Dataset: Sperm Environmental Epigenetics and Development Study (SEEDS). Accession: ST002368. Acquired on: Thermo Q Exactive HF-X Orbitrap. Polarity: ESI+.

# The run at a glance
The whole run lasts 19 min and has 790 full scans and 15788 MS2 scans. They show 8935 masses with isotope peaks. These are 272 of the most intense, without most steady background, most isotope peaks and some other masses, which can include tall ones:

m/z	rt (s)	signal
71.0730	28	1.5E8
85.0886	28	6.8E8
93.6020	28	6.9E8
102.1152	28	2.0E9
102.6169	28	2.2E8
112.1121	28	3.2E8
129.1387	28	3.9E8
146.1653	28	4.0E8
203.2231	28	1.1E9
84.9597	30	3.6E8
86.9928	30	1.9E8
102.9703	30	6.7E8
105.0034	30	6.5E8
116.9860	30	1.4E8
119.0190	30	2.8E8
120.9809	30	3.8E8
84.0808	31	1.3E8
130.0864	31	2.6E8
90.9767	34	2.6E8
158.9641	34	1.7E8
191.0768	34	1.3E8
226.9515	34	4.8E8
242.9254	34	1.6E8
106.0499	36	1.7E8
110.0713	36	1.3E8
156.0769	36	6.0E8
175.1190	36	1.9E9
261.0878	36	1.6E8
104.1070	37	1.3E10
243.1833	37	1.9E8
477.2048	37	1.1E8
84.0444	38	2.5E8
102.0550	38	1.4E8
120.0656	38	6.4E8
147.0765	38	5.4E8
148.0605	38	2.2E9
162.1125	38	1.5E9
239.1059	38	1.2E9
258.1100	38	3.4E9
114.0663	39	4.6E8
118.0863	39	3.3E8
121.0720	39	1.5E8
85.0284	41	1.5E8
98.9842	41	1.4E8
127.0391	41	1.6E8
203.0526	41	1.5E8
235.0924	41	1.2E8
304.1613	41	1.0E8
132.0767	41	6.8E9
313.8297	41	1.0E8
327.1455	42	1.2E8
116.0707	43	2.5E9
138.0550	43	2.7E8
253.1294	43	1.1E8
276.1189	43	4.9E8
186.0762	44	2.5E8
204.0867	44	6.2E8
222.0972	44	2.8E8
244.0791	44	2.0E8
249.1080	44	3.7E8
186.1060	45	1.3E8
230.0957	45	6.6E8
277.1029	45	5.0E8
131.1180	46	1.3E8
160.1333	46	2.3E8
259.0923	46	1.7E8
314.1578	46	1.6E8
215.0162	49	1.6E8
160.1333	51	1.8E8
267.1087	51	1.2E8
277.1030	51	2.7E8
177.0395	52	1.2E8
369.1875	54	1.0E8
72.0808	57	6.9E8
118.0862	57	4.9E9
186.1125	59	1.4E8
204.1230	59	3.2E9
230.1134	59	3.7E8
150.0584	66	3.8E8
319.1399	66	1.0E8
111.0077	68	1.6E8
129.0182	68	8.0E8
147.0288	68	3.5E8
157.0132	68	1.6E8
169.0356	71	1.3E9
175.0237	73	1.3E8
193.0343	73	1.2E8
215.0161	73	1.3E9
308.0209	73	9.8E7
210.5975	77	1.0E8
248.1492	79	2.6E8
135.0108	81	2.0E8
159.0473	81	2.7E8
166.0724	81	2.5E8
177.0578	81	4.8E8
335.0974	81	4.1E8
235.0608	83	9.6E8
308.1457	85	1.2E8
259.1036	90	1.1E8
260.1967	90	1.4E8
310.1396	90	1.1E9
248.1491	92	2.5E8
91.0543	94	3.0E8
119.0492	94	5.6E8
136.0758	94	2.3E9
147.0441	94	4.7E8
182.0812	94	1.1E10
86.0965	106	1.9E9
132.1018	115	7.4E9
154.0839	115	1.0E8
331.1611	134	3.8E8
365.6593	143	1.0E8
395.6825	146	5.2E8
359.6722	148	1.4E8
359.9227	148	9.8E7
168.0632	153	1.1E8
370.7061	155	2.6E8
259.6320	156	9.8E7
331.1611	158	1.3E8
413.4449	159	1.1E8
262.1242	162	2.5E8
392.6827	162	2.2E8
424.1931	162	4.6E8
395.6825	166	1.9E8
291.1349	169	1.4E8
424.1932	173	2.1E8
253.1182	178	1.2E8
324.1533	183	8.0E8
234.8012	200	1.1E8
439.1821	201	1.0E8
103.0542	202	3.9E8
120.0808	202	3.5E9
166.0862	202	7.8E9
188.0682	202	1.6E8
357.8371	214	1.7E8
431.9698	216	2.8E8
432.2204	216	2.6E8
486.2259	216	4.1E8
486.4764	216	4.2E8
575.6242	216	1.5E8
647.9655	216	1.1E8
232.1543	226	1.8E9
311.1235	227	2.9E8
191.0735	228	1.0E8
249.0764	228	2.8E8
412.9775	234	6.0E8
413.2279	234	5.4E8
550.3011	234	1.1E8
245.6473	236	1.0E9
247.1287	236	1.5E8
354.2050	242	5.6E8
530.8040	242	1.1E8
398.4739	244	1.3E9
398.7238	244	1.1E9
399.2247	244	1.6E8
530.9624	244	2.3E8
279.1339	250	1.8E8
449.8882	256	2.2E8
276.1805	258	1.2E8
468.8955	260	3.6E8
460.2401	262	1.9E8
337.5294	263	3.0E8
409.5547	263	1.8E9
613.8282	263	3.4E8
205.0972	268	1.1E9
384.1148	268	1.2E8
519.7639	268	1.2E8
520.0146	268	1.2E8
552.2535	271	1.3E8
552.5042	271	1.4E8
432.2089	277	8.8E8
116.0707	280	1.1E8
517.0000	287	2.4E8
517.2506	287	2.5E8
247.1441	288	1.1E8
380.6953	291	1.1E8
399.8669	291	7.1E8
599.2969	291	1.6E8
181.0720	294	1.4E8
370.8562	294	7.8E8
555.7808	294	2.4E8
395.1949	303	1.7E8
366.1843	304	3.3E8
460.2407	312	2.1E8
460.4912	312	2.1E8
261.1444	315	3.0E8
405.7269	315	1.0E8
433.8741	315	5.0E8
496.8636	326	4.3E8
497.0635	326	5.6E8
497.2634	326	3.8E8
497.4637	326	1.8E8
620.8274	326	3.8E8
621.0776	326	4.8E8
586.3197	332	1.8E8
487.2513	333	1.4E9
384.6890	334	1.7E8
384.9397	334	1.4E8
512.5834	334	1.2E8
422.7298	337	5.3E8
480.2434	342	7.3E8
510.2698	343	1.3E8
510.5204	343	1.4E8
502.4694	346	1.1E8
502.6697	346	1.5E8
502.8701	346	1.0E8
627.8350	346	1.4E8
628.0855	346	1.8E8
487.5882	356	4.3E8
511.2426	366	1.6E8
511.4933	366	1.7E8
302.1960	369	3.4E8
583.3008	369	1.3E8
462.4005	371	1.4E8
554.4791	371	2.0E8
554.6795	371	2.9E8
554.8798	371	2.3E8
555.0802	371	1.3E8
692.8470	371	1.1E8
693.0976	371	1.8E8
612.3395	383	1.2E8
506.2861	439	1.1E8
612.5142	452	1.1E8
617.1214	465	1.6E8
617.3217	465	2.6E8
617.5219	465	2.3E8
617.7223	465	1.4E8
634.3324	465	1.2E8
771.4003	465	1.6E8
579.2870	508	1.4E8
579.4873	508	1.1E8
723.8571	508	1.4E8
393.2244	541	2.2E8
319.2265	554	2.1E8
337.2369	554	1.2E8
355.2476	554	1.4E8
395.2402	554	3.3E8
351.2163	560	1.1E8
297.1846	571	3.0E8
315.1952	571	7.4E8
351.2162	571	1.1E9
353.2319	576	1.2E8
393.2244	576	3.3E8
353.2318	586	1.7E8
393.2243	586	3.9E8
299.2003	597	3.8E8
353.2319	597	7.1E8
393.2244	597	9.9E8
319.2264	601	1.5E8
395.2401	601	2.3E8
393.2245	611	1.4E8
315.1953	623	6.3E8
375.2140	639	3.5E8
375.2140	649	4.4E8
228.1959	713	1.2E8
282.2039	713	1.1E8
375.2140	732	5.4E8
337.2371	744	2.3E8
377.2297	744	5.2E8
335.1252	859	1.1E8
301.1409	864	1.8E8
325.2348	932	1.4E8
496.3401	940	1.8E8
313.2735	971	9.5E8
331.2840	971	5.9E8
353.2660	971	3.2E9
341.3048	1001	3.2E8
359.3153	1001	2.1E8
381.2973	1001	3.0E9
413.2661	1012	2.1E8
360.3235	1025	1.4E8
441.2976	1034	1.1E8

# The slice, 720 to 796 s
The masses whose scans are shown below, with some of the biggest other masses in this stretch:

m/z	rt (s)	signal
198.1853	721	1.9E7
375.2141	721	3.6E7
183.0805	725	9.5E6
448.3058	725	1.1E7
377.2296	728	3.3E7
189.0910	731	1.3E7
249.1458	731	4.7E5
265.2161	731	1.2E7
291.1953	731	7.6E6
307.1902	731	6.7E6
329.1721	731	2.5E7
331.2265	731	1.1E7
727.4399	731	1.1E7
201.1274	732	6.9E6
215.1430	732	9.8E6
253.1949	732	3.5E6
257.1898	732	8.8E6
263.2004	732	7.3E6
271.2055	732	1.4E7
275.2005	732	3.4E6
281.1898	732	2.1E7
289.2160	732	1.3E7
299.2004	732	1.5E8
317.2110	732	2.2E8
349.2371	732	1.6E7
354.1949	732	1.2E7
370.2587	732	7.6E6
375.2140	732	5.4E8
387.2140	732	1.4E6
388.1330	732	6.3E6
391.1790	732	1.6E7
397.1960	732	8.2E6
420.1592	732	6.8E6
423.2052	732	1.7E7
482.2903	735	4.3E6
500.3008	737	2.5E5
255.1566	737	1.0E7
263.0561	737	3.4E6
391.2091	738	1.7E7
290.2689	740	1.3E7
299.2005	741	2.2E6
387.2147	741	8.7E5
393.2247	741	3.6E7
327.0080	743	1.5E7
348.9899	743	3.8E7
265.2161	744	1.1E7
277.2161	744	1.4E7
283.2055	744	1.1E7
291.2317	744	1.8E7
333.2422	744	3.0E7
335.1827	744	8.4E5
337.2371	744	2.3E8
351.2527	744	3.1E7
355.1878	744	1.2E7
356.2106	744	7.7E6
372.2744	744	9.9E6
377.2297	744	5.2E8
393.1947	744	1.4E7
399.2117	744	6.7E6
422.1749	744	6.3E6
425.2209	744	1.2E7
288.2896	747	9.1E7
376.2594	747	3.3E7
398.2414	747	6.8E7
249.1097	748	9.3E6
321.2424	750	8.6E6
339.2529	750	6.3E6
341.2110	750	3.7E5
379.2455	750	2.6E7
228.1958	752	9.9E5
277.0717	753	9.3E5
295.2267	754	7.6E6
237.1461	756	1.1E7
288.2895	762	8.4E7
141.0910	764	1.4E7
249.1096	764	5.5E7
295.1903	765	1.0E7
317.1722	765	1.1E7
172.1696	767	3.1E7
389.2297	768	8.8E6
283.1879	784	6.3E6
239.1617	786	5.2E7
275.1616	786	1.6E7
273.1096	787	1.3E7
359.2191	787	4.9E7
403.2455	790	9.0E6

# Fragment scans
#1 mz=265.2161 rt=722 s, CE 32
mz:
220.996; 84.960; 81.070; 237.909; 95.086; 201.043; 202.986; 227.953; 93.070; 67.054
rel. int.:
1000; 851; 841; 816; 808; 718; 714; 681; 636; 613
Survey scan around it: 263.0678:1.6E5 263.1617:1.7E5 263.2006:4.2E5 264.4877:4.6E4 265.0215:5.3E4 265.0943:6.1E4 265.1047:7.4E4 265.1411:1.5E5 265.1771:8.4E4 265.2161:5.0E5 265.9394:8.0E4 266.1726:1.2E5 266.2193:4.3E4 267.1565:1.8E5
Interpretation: Ion formula probably C17H29O2+. The spectrum may be mixed.

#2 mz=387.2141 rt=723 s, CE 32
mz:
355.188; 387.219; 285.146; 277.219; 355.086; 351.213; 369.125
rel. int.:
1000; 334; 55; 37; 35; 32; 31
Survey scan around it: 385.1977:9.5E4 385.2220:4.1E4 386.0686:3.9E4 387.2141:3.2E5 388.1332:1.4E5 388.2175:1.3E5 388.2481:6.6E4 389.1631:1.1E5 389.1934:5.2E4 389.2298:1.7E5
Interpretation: Ion formula C21H32NaO5+; adduct and structure open. This scan alone may not settle the call.
Annotated peaks: 285.146: C16H22NaO3+; 355.188: C20H28NaO4+

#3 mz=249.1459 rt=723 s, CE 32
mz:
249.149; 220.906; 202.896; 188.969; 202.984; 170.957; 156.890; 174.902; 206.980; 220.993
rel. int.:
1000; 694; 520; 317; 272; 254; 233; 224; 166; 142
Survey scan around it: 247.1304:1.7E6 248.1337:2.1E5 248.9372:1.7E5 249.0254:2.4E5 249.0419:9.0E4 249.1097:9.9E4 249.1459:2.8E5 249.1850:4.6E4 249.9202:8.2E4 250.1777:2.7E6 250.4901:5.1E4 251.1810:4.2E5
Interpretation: Likely inorganic or metal-containing ion. The spectrum may be mixed.

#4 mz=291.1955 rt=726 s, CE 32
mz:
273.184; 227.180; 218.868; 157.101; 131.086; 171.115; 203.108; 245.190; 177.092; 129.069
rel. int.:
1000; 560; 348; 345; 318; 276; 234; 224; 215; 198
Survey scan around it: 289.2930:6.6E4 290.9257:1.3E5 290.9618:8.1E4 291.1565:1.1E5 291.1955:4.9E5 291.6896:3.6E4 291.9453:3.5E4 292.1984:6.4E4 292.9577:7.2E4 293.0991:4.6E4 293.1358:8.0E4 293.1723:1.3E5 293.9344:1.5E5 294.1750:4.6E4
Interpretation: Ion formula C18H27O3+; adduct and structure open.
Annotated peaks: 129.069: C10H9+; 131.086: C10H11+; 157.101: C12H13+; 177.092: C11H13O2+; 203.108: C13H15O2+; 227.180: C17H23+; 245.190: C17H25O+; 273.184: C18H25O2+

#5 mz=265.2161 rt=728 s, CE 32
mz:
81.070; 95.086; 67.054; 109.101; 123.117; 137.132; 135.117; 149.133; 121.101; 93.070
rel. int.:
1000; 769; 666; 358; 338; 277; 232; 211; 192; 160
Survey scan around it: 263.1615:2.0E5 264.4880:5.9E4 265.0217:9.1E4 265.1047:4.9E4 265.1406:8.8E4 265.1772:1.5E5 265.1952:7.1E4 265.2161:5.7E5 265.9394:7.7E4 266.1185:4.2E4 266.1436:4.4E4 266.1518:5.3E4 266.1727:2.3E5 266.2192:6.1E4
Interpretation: Ion formula C17H29O2+; adduct and structure open. Class: Fatty Acyls.
Annotated peaks: 67.054: C5H7+; 81.070: C6H9+; 93.070: C7H9+; 95.086: C7H11+; 109.101: C8H13+; 121.101: C9H13+; 123.117: C9H15+; 135.117: C10H15+; 137.132: C10H17+; 149.133: C11H17+

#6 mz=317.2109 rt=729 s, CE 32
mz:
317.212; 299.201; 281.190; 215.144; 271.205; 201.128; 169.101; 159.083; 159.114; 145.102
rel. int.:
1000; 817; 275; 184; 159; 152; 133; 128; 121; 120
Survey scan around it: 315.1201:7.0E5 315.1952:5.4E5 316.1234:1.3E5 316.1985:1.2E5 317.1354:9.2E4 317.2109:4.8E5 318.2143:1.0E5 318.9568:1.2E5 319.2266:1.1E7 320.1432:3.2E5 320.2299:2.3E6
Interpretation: Ion formula C20H29O3+; adduct and structure open. Possibly formed in the source.
Annotated peaks: 145.102: C11H13+; 169.101: C13H13+; 201.128: C14H17O+; 215.144: C15H19O+; 271.205: C19H27O+; 281.190: C20H25O+; 299.201: C20H27O2+; 317.212: C20H29O3+ precursor

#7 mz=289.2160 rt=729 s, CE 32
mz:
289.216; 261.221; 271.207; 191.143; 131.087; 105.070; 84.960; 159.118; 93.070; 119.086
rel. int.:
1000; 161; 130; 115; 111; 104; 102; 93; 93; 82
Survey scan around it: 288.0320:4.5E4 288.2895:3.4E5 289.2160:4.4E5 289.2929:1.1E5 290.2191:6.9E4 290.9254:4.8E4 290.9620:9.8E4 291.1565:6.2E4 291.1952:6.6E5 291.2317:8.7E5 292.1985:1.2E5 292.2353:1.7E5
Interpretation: Ion formula C19H29O2+; adduct and structure open.
Ranked candidates for C19H28O2 [M+H]+: Brassicicene Q, CC(C)C1=C2CC(O)C(C)C3=C(CC2(C)CC1)C(=O)CC3 (0.04); Benorterone, CC12CCC(=O)C=C1CC1C2CCC2(C)C1CCC2(C)O (0.04); CC12CC(=O)C=C1CCC1C2CCC2(C)C1CCC2(C)O (0.03); none of these (0.89)
Annotated peaks: 93.070: C7H9+; 105.070: C8H9+; 119.086: C9H11+; 191.143: C13H19O+; 261.221: C18H29O+; 271.207: C19H27O+; 289.216: C19H29O2+ precursor

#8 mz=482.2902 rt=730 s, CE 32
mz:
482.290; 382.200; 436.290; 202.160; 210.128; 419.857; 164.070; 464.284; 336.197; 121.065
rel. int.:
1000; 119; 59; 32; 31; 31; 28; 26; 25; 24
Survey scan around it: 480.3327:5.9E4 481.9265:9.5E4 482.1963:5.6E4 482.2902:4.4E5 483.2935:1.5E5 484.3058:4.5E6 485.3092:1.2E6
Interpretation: Ion formula C29H40NO5+; adduct and structure open.
Annotated peaks: 121.065: C8H9O+; 164.070: C9H10NO2+; 202.160: C14H20N+; 210.128: C15H16N+; 382.200: C23H28NO4+; 482.290: C29H40NO5+ precursor

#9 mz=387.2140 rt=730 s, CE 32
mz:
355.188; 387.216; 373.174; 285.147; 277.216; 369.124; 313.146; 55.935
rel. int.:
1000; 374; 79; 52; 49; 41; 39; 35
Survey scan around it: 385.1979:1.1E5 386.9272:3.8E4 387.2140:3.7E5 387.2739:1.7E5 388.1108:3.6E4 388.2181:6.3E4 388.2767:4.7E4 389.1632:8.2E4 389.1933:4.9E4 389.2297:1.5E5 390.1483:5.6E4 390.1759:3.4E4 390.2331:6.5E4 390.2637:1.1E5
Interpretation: Ion formula C21H32NaO5+; adduct and structure open.
Annotated peaks: 277.216: C18H29O2+; 285.147: C16H22NaO3+; 355.188: C20H28NaO4+; 387.216: C21H32NaO5+ precursor

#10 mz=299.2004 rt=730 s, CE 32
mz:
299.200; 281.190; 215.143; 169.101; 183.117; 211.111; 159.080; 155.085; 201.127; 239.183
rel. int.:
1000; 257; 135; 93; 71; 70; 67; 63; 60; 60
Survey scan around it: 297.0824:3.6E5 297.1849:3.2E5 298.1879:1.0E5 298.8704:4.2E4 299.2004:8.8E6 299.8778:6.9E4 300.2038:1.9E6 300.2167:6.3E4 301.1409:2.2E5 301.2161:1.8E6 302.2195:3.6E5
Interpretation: Ion formula C20H27O2+; adduct and structure open. Possibly formed in the source.
Annotated peaks: 155.085: C12H11+; 159.080: C11H11O+; 169.101: C13H13+; 183.117: C14H15+; 201.127: C14H17O+; 211.111: C15H15O+; 215.143: C15H19O+; 281.190: C20H25O+; 299.200: C20H27O2+ precursor

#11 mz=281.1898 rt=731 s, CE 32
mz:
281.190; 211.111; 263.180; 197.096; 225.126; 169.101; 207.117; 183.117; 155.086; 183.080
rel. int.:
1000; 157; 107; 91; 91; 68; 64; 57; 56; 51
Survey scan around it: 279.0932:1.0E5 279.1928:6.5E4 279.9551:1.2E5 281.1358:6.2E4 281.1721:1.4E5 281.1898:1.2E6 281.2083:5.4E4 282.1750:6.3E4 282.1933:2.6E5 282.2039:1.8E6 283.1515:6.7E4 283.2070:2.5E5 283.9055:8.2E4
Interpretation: Ion formula C20H25O+; adduct and structure open.
Annotated peaks: 155.086: C12H11+; 169.101: C13H13+; 183.080: C13H11O+; 183.117: C14H15+; 197.096: C14H13O+; 207.117: C16H15+; 211.111: C15H15O+; 263.180: C20H23+; 281.190: C20H25O+ precursor

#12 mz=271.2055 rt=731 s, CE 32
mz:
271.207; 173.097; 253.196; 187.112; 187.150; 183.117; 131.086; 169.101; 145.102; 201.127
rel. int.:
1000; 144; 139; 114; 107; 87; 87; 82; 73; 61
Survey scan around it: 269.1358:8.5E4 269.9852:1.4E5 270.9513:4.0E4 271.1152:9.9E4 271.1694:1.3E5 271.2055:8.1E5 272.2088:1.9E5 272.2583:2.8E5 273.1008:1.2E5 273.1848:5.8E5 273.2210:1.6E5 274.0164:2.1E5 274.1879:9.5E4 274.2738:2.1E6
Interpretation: Ion formula C19H27O+; adduct and structure open. Possibly formed in the source.
Annotated peaks: 131.086: C10H11+; 145.102: C11H13+; 169.101: C13H13+; 173.097: C12H13O+; 183.117: C14H15+; 187.112: C13H15O+; 201.127: C14H17O+; 253.196: C19H25+; 271.207: C19H27O+ precursor

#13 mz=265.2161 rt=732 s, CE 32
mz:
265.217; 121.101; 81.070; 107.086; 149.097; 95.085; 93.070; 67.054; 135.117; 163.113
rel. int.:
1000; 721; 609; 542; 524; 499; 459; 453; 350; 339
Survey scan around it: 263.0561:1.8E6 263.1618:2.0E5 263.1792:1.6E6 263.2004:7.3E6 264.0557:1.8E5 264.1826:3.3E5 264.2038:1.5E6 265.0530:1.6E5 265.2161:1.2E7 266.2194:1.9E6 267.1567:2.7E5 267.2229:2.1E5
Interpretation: Ion formula C17H29O2+; adduct and structure open.
Annotated peaks: 67.054: C5H7+; 81.070: C6H9+; 93.070: C7H9+; 95.085: C7H11+; 107.086: C8H11+; 121.101: C9H13+; 135.117: C10H15+; 149.097: C10H13O+; 163.113: C11H15O+; 265.217: C17H29O2+ precursor

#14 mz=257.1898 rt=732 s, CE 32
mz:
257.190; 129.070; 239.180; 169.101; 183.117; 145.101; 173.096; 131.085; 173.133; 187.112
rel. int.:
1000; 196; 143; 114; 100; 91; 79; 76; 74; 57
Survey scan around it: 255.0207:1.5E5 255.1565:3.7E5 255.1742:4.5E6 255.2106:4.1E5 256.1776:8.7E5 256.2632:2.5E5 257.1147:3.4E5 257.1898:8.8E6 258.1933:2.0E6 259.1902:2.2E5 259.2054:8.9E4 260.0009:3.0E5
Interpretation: Ion formula C18H25O+; adduct and structure open.
Annotated peaks: 129.070: C10H9+; 131.085: C10H11+; 145.101: C11H13+; 169.101: C13H13+; 173.096: C12H13O+; 173.133: C13H17+; 183.117: C14H15+; 187.112: C13H15O+; 239.180: C18H23+; 257.190: C18H25O+ precursor

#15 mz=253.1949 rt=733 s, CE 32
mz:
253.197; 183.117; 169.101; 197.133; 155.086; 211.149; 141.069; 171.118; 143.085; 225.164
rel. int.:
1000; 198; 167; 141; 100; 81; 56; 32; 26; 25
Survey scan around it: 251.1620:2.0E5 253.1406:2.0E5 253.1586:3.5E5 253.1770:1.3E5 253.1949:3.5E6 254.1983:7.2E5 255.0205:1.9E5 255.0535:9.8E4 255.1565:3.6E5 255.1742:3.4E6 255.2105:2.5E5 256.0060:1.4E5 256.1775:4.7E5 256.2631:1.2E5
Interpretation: Ion formula C19H25+; adduct and structure open.
Annotated peaks: 141.069: C11H9+; 143.085: C11H11+; 155.086: C12H11+; 169.101: C13H13+; 171.118: C13H15+; 183.117: C14H15+; 197.133: C15H17+; 211.149: C16H19+; 225.164: C17H21+; 253.197: C19H25+ precursor

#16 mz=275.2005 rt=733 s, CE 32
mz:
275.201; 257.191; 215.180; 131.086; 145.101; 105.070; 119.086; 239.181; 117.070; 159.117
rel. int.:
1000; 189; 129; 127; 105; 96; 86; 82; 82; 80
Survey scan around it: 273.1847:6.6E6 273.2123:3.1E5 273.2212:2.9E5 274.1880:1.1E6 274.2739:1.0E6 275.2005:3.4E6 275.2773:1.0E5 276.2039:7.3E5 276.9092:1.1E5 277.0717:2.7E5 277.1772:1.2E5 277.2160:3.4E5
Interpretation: Ion formula C18H27O2+; adduct and structure open.
Annotated peaks: 105.070: C8H9+; 117.070: C9H9+; 119.086: C9H11+; 131.086: C10H11+; 145.101: C11H13+; 159.117: C12H15+; 215.180: C16H23+; 257.191: C18H25O+; 275.201: C18H27O2+ precursor

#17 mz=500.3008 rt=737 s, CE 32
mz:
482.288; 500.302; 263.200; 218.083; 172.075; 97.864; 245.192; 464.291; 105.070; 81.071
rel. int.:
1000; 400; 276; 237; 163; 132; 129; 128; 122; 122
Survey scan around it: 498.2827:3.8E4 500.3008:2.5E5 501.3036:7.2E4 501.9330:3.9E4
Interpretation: Ion formula C29H42NO6+; adduct and structure open. This scan alone may not settle the call.

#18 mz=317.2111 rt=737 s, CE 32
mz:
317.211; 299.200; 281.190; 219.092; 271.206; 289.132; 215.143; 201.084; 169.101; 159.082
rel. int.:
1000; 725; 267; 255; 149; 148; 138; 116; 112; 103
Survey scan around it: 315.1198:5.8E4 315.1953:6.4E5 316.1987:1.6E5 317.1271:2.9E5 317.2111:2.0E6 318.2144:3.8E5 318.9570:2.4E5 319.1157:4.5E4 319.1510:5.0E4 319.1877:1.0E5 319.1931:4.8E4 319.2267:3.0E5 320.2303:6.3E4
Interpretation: Ion formula C20H29O3+; adduct and structure open.
Annotated peaks: 169.101: C13H13+; 215.143: C15H19O+; 271.206: C19H27O+; 281.190: C20H25O+; 299.200: C20H27O2+; 317.211: C20H29O3+ precursor

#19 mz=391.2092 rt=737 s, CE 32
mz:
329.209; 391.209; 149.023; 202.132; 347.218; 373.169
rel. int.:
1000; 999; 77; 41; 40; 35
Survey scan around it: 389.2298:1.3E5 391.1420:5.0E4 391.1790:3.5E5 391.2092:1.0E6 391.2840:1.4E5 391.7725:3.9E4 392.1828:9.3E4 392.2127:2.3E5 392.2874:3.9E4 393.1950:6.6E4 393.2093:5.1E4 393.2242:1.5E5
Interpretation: Likely formula C20H32O6 ([M+Na]+, ion C20H32NaO6+).
Annotated peaks: 149.023: C8H5O3+; 329.209: C19H30NaO3+; 391.209: C20H32NaO6+ precursor

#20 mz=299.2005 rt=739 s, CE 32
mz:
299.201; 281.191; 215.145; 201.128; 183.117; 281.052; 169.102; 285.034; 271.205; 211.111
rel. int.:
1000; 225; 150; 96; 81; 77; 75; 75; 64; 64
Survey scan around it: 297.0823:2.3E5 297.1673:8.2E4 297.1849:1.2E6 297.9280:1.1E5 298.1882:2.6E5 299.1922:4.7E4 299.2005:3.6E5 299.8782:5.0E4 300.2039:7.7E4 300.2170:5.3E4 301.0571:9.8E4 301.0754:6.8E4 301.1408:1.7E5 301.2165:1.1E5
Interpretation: Ion formula C20H27O2+; adduct and structure open.
Ranked candidates for C20H30O4 [M+H-2H2O]+: Prostaglandin J2, CCCCCC(O)C=CC1C(=O)C=CC1CC=CCCCC(=O)O (0.12); none of these (0.88)
Annotated peaks: 169.102: C13H13+; 183.117: C14H15+; 201.128: C14H17O+; 211.111: C15H15O+; 281.191: C20H25O+; 299.201: C20H27O2+ precursor

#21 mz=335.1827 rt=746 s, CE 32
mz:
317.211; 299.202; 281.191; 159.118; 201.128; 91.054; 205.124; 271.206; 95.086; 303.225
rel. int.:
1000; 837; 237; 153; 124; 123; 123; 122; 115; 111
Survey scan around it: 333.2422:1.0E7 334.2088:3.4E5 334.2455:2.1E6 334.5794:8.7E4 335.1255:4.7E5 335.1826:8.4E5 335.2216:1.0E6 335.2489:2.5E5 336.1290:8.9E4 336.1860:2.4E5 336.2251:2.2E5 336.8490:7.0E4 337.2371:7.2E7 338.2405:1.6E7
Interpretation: Ion formula probably C17H28NaO5+. Another ion of the same compound would help confirm this. The spectrum may be mixed.

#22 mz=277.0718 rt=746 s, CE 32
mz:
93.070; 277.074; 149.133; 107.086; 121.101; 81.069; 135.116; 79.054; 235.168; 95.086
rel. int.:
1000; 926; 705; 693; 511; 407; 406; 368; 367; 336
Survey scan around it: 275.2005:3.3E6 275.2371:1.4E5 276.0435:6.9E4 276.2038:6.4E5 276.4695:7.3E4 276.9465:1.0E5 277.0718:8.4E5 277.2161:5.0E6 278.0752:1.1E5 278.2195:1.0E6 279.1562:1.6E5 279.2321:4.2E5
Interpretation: Likely inorganic or metal-containing ion. This scan alone may not settle the call. The spectrum may be mixed.

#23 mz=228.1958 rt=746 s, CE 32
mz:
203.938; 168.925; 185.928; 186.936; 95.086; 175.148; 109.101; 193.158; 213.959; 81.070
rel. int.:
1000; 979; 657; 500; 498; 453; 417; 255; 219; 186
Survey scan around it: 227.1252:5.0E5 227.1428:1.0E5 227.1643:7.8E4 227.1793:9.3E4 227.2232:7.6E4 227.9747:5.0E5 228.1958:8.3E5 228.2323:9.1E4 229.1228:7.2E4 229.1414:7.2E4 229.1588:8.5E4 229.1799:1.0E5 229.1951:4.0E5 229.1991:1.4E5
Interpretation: Ion formula C13H26NO2+; adduct and structure open. Some main peaks are unassigned, so the spectrum may be mixed.

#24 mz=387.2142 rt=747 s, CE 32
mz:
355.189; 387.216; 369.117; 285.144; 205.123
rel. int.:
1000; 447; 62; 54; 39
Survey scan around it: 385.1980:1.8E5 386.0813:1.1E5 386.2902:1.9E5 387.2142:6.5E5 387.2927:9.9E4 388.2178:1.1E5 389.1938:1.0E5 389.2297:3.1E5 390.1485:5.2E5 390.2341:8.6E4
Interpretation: Likely formula C21H32O5 ([M+Na]+, ion C21H32NaO5+). This scan alone may not settle the call.
Annotated peaks: 355.189: C20H28NaO4+; 387.216: C21H32NaO5+ precursor

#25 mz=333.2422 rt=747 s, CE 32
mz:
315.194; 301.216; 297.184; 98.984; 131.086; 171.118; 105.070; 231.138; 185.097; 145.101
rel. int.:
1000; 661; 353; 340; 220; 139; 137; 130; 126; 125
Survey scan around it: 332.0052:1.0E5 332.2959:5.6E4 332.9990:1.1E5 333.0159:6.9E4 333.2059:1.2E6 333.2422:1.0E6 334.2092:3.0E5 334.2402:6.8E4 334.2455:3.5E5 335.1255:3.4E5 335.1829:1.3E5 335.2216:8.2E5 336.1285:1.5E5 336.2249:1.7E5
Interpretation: Ion formula C21H33O3+; adduct and structure open. This scan alone may not settle the call. The spectrum may be mixed.

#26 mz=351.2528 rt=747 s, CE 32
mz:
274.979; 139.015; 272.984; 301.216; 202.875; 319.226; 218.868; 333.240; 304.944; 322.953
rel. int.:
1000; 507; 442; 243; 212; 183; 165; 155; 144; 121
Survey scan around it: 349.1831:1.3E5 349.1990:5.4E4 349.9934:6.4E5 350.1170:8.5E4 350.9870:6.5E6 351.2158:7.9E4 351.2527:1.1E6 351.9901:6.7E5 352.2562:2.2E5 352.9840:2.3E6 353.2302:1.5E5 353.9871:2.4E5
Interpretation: Ion formula C21H35O4+; adduct and structure open. This scan alone may not settle the call. The spectrum may be mixed.

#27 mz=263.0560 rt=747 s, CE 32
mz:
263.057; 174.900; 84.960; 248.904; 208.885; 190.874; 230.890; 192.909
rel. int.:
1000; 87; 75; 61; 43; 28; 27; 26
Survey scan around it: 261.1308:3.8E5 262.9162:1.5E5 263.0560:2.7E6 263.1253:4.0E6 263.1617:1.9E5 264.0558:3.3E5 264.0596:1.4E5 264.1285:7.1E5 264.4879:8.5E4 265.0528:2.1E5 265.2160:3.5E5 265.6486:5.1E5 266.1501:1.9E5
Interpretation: Likely inorganic or metal-containing ion. The spectrum may be mixed.

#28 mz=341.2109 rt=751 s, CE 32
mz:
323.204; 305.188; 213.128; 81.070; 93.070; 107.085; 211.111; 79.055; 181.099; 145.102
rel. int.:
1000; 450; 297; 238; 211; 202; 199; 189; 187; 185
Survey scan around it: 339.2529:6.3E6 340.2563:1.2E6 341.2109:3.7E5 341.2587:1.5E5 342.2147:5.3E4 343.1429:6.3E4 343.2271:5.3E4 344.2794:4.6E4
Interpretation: Small ions: 145.102 C11H13+, 107.085 C8H11+, 93.070 C7H9+, 81.070 C6H9+.

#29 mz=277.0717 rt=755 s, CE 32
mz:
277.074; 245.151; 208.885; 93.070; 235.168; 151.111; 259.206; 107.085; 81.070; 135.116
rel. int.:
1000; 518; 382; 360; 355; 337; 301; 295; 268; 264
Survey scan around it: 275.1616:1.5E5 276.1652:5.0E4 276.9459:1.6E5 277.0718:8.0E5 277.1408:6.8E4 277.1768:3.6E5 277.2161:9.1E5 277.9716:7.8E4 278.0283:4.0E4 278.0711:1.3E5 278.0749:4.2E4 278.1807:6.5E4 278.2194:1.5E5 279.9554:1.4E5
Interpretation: Likely inorganic or metal-containing ion. This scan alone may not settle the call. The spectrum may be mixed.

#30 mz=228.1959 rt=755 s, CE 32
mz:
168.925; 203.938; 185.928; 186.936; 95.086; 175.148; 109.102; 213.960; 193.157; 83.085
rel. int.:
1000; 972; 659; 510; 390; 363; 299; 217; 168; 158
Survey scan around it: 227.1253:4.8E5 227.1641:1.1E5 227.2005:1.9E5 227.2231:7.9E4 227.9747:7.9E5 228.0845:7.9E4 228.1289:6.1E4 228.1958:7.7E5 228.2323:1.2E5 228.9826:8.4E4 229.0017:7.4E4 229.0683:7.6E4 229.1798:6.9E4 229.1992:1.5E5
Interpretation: Ion formula probably C13H26NO2+. The call may need more than this one scan. Some main peaks are unassigned, so the spectrum may be mixed. The spectrum may be mixed.

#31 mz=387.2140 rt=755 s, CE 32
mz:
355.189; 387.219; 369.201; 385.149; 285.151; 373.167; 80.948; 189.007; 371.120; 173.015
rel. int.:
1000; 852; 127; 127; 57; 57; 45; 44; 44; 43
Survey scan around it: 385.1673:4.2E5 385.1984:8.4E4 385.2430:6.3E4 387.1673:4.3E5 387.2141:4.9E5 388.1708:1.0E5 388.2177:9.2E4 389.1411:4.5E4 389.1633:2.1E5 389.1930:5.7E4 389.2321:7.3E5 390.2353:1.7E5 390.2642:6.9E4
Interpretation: Mass differences fit CH4O to 355.189. Formula candidates: C16H36O8P+ 0.75. If right, neutral C16H35O8P, [M+H]+.

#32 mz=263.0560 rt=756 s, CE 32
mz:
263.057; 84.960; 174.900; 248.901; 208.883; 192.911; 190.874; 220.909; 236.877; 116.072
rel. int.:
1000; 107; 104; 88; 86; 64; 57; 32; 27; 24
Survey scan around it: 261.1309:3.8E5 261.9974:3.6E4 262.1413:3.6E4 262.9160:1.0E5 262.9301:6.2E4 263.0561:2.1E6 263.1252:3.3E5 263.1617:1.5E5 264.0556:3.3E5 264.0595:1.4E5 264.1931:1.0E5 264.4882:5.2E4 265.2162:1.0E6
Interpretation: Likely inorganic or metal-containing ion.

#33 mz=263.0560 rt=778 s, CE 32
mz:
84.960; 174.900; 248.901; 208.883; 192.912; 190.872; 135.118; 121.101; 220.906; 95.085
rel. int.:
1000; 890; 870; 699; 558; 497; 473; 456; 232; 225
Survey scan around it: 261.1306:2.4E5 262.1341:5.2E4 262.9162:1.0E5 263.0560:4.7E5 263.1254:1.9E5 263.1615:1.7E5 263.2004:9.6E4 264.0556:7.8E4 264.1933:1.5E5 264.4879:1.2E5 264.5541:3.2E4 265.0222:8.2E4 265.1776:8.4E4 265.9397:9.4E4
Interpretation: Likely inorganic or metal-containing ion. The spectrum may be mixed.

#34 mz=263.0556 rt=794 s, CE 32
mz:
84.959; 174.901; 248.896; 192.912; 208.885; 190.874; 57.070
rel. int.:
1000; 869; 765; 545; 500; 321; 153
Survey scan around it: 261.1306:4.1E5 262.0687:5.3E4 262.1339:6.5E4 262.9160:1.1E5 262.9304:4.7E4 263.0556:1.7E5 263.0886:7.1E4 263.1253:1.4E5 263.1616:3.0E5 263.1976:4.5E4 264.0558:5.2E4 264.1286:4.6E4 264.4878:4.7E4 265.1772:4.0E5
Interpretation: Likely inorganic or metal-containing ion. The spectrum may be mixed.

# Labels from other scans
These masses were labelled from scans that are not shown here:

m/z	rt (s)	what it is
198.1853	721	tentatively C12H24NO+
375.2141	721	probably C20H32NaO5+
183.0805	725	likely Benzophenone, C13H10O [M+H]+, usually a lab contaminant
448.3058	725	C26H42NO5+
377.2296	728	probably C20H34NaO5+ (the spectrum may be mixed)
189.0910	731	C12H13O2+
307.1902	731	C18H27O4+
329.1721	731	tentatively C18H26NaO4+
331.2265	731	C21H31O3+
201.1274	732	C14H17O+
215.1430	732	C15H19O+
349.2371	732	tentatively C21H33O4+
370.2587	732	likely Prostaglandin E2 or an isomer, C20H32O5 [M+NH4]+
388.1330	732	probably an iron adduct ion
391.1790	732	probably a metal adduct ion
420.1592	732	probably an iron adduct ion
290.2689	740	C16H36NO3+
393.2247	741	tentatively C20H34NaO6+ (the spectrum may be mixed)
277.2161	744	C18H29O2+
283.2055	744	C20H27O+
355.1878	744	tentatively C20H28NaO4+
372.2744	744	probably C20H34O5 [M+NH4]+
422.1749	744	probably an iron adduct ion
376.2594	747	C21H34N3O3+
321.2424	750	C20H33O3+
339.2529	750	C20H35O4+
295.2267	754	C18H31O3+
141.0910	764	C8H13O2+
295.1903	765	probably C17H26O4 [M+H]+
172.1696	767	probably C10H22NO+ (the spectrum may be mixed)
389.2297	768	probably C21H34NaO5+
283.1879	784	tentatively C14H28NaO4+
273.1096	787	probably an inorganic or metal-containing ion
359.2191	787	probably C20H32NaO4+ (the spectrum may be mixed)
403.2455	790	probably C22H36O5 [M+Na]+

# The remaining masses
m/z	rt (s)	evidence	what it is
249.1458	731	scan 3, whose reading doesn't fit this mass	unassigned
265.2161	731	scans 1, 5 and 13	tentatively C17H29O2+ (the spectrum may be mixed)
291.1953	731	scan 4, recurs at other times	C18H27O3+ (perhaps background, or a peak's tail)
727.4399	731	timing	probably [2M+Na]+ of the molecule that gives 370.2587 (likely Prostaglandin E2 or an isomer)
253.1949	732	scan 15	C19H25+
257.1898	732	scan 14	C18H25O+
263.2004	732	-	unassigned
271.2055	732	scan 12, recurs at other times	C19H27O+ (perhaps background, or a peak's tail)
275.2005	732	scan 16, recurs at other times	C18H27O2+ (perhaps background, or a peak's tail)
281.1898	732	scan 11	C20H25O+
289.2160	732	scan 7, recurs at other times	C19H29O2+ (perhaps background, or a peak's tail)
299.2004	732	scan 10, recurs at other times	C20H27O2+ (perhaps background, or a peak's tail)
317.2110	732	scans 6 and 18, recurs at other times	C20H29O3+ (perhaps background, or a peak's tail)
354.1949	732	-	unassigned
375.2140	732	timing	probably [M+Na]+ of the molecule that gives 370.2587 (likely Prostaglandin E2 or an isomer)
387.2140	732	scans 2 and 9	probably C21H32NaO5+
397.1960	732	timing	probably [M+2Na-H]+ of the molecule that gives 370.2587 (likely Prostaglandin E2 or an isomer)
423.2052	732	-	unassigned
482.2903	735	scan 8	C29H40NO5+
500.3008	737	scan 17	probably C29H42NO6+
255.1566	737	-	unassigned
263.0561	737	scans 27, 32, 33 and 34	probably an inorganic or metal-containing ion
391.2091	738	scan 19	probably C20H32O6 [M+Na]+
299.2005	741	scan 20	C20H27O2+
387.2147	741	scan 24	probably C21H32O5 [M+Na]+
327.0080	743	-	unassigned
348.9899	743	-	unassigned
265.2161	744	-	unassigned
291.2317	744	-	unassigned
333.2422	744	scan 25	probably C21H33O3+ (the spectrum may be mixed)
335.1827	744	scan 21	tentatively C17H28NaO5+ (the spectrum may be mixed)
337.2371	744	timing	probably [M+H-H2O]+ of the molecule that gives 372.2744 (C20H34O5)
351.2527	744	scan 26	probably C21H35O4+ (the spectrum may be mixed)
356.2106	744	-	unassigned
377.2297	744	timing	probably [M+Na]+ of the molecule that gives 372.2744 (C20H34O5)
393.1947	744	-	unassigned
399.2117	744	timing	probably [M+2Na-H]+ of the molecule that gives 372.2744 (C20H34O5)
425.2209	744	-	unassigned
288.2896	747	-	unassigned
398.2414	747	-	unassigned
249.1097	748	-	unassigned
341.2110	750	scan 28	unassigned
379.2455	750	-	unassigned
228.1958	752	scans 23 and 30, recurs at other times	probably C13H26NO2+ (the spectrum may be mixed) (perhaps background, or a peak's tail)
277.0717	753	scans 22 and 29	probably an inorganic or metal-containing ion
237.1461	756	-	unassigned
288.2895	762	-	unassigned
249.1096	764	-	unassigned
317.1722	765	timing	probably [M+Na]+ of the molecule that gives 295.1903 (C17H26O4)
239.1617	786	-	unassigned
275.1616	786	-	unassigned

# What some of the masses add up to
- At 732 s, 4 masses probably come from one molecule, likely Prostaglandin E2 or an isomer (C20H32O5): 370.2587 [M+NH4]+, 375.2140 [M+Na]+, 397.1960 [M+2Na-H]+ and 727.4399 [2M+Na]+.
- At 744 s, 4 masses probably come from one molecule, C20H34O5: 372.2744 [M+NH4]+, 377.2297 [M+Na]+, 337.2371 [M+H-H2O]+ and 399.2117 [M+2Na-H]+.
- At 765 s, 2 masses probably come from one molecule, C17H26O4: 295.1903 [M+H]+ and 317.1722 [M+Na]+.